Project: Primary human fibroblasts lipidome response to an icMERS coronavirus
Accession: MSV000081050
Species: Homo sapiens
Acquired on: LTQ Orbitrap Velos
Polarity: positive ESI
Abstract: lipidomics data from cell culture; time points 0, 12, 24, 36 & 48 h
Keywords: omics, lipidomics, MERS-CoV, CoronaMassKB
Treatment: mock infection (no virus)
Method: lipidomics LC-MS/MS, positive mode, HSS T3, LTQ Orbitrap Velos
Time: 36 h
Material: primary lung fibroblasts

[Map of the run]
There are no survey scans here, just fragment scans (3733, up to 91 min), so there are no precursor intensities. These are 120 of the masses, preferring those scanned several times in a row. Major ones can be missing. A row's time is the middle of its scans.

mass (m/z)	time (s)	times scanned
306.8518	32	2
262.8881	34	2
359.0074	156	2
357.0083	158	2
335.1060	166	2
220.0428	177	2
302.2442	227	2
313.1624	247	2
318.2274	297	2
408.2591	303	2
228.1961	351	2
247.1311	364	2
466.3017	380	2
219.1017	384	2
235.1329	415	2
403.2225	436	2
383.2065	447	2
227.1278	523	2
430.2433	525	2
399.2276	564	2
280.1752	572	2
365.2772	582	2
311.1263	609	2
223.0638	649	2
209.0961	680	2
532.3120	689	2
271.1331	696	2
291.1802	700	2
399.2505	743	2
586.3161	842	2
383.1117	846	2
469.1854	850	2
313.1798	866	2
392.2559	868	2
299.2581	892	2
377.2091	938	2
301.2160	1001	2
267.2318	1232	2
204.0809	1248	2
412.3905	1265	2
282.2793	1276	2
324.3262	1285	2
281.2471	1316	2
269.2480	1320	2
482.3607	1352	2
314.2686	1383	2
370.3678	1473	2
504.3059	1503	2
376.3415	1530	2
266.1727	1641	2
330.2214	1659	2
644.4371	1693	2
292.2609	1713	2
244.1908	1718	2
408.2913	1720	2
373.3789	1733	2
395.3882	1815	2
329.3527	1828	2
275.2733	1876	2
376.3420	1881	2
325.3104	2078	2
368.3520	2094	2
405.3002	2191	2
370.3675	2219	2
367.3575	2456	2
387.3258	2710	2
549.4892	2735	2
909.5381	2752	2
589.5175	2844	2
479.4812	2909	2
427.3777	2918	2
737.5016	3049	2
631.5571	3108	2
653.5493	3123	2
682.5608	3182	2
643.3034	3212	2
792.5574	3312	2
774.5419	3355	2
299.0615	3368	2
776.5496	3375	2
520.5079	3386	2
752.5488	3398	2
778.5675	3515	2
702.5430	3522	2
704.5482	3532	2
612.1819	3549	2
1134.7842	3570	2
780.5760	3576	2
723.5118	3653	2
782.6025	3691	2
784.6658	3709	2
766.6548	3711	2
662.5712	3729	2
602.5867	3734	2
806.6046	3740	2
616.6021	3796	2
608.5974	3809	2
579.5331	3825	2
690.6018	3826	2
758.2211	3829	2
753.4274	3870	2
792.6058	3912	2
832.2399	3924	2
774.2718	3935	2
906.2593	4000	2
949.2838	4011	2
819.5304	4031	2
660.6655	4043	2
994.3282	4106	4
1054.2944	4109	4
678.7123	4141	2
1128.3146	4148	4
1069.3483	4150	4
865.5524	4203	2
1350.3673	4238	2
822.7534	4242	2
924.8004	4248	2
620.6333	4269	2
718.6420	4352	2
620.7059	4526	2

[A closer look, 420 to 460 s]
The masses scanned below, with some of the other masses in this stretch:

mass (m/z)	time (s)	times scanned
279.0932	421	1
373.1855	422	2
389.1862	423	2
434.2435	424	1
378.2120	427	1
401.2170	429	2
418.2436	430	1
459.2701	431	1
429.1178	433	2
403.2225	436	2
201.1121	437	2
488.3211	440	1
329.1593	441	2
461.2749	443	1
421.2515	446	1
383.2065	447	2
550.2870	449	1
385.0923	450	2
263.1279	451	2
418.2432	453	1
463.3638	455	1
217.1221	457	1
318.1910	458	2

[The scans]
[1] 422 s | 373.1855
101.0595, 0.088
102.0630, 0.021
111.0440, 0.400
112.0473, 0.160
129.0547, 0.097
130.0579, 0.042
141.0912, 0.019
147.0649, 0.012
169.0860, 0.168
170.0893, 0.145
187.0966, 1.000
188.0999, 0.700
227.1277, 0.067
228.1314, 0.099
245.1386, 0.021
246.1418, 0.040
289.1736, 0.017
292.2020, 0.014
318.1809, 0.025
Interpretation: Possibly a dimer of the ion at 187.0966. Fragments with one fitting formula: 129.0547 C6H9O3+, 111.0440 C6H7O2+, 101.0595 C5H9O2+.

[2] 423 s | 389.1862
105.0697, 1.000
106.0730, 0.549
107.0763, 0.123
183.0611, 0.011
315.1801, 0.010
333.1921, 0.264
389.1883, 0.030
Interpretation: Fragments with one fitting formula: 105.0697 C8H9+. Ranked ion formulas (unconfirmed): C24H25N2O3+ 0.36.

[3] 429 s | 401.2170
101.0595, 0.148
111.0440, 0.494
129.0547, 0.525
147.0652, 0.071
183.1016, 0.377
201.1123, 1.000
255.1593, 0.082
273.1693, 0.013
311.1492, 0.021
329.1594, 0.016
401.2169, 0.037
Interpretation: Composition C20H33O8+; not identified further.
Peaks: 101.0595 = C5H9O2+; 111.0440 = C6H7O2+; 129.0547 = C6H9O3+; 147.0652 = C6H11O4+; 183.1016 = C10H15O3+; 201.1123 = C10H17O4+; 255.1593 = C14H23O4+; 401.2169 = C20H33O8+ precursor

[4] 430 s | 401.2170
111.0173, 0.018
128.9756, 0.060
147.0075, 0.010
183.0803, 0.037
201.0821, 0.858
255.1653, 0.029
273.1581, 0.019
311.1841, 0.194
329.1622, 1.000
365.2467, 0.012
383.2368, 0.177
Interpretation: Composition C20H33O8+; not identified further. A better scan would help confirm this.

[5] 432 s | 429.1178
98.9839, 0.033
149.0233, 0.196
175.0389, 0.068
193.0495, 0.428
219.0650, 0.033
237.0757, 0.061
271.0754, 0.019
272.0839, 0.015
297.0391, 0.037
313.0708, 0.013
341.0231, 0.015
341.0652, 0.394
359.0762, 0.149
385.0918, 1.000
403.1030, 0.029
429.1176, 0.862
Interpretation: Composition C22H21O9+; not identified further.
Peaks: 149.0233 = C8H5O3+; 175.0389 = C10H7O3+; 193.0495 = C10H9O4+; 237.0757 = C12H13O5+; 341.0652 = C18H13O7+; 359.0762 = C18H15O8+; 385.0918 = C20H17O8+; 429.1176 = C22H21O9+ precursor

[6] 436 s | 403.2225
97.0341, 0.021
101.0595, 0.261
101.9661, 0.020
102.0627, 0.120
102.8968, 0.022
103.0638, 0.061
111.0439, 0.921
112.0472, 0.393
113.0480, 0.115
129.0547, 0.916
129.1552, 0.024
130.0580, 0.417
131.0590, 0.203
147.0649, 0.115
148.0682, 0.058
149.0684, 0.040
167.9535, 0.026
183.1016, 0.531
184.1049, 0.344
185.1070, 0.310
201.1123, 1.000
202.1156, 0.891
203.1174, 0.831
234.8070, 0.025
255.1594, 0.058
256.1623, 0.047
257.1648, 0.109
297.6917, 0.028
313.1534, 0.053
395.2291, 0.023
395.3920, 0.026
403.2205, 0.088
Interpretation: Probably not a sample metabolite as such: magnesium adduct ion, MgC16H35N4O4S+.

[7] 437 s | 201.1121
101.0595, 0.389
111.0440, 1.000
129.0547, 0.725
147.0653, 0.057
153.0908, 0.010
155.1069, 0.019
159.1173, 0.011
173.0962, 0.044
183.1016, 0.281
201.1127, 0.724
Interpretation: Composition C10H17O4+; not identified further.
Peaks: 101.0595 = C5H9O2+; 111.0440 = C6H7O2+; 129.0547 = C6H9O3+; 147.0653 = C6H11O4+; 183.1016 = C10H15O3+; 201.1127 = C10H17O4+ precursor

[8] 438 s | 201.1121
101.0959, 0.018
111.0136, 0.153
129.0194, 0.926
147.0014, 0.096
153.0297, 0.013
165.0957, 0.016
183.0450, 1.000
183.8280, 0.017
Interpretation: Composition C10H17O4+; not identified further. A better scan would help confirm this. Some main peaks are unassigned, so the spectrum may be mixed.

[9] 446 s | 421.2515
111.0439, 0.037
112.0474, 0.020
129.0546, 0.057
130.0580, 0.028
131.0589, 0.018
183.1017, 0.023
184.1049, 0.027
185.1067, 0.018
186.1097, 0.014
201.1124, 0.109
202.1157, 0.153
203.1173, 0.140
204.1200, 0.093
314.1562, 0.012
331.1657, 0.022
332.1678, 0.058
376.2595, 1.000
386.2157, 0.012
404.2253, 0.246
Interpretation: Losses from the precursor: NH3 to 404.2253. Fragments with one fitting formula: 129.0546 C6H9O3+.

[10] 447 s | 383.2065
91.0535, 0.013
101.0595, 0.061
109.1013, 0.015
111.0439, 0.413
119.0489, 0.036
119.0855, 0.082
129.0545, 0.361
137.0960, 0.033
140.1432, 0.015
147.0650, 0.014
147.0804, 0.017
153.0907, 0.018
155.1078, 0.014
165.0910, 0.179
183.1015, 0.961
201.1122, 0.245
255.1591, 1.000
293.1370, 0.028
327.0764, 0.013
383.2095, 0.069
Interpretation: Ion formula probably C20H31O7+.
Peaks: 101.0595 = C5H9O2+; 111.0439 = C6H7O2+; 119.0855 = C9H11+; 129.0545 = C6H9O3+; 165.0910 = C10H13O2+; 183.1015 = C10H15O3+; 201.1122 = C10H17O4+; 255.1591 = C14H23O4+; 383.2095 = C20H31O7+ precursor

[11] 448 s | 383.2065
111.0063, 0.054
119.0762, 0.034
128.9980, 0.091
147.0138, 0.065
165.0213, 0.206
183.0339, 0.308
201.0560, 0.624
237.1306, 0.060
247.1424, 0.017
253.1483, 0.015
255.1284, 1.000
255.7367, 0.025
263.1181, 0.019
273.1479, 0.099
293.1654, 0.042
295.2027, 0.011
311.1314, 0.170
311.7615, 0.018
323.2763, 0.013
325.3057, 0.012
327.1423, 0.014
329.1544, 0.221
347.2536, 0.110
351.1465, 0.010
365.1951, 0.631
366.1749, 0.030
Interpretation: Ion formula probably C20H31O7+. A better scan would help confirm this. Some main peaks are unassigned, so the spectrum may be mixed.

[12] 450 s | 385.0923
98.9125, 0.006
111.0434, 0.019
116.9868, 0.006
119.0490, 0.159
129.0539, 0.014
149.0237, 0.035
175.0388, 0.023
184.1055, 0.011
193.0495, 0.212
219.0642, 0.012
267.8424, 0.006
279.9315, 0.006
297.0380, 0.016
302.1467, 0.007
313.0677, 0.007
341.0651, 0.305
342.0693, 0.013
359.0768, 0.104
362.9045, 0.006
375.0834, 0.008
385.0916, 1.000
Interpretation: Ion formula probably C20H17O8+.
Peaks: 111.0434 = C6H7O2+; 119.0490 = C8H7O+; 129.0539 = C6H9O3+; 149.0237 = C8H5O3+; 175.0388 = C10H7O3+; 193.0495 = C10H9O4+; 297.0380 = C16H9O6+; 341.0651 = C18H13O7+; 359.0768 = C18H15O8+; 385.0916 = C20H17O8+ precursor

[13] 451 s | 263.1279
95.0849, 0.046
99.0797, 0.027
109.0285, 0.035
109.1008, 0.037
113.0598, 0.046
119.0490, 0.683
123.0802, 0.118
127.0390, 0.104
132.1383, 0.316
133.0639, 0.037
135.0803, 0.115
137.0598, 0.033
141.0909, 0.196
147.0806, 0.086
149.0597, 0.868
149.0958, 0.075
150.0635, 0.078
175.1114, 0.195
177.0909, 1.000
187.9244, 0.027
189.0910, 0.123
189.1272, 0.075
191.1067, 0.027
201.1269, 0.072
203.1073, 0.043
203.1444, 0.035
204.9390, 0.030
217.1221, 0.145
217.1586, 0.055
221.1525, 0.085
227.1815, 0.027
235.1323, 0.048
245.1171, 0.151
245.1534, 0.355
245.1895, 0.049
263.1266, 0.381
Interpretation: Composition C15H19O4+; not identified further.
Peaks: 95.0849 = C7H11+; 113.0598 = C6H9O2+; 119.0490 = C8H7O+; 123.0802 = C8H11O+; 127.0390 = C6H7O3+; 135.0803 = C9H11O+; 141.0909 = C8H13O2+; 147.0806 = C10H11O+; 149.0597 = C9H9O2+; 149.0958 = C10H13O+; 175.1114 = C12H15O+; 177.0909 = C11H13O2+; 189.0910 = C12H13O2+; 189.1272 = C13H17O+; 201.1269 = C14H17O+; 203.1073 = C13H15O2+; 217.1221 = C14H17O2+; 235.1323 = C14H19O3+; 245.1171 = C15H17O3+; 263.1266 = C15H19O4+ precursor

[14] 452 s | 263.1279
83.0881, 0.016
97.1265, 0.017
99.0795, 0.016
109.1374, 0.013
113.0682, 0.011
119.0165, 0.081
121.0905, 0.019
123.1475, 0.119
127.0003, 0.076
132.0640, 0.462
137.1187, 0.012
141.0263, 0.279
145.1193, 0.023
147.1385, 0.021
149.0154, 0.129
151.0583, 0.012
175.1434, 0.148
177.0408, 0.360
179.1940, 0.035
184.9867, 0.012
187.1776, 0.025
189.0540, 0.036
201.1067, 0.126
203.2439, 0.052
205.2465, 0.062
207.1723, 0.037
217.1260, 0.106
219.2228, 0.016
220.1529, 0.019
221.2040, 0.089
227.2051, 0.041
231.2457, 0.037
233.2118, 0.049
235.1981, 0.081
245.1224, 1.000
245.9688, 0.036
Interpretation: Ion formula probably C15H19O4+. Some main peaks are unassigned, so the spectrum may be mixed.

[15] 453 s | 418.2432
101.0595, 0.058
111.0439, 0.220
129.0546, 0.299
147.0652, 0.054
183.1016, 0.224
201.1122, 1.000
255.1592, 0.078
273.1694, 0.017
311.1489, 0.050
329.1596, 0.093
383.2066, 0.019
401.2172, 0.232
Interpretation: C20H32O8, [M+NH4]+: (AA-BD)2 cylic or an isomer (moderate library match). O=C1CCCCC(=O)OCCCCOC(=O)CCCCC(=O)OCCCCO1.
Peaks: 101.0595 = C5H9O2+; 111.0439 = C6H7O2+; 129.0546 = C6H9O3+; 147.0652 = C6H11O4+; 183.1016 = C10H15O3+; 201.1122 = C10H17O4+; 255.1592 = C14H23O4+; 401.2172 = C20H33O8+

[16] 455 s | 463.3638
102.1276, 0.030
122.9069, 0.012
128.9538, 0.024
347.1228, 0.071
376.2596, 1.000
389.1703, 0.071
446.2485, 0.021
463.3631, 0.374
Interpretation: Ranked ion formulas (unconfirmed): C26H47N4O3+ 0.22.

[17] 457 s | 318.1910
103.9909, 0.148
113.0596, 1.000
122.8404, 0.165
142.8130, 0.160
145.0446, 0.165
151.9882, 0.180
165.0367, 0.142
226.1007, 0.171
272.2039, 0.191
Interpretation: Ion formula probably C15H28NO6+. A better scan would help confirm this.

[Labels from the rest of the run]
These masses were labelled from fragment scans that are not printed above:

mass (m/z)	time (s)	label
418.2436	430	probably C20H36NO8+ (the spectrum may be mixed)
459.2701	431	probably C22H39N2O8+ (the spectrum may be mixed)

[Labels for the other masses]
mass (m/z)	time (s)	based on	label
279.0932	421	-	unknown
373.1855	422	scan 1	unknown
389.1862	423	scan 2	unknown
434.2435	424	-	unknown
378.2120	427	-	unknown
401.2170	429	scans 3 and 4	C20H33O8+
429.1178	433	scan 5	C22H21O9+
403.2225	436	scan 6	probably a magnesium adduct ion
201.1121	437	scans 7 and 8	C10H17O4+
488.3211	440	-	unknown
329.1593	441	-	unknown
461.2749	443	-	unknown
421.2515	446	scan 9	unknown
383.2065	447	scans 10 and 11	tentatively C20H31O7+
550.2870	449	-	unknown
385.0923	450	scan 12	tentatively C20H17O8+
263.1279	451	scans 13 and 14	C15H19O4+
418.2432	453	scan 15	tentatively (AA-BD)2 cylic or an isomer, C20H32O8 [M+NH4]+, usually a lab contaminant
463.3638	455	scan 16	unknown
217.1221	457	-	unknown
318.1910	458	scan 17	tentatively C15H28NO6+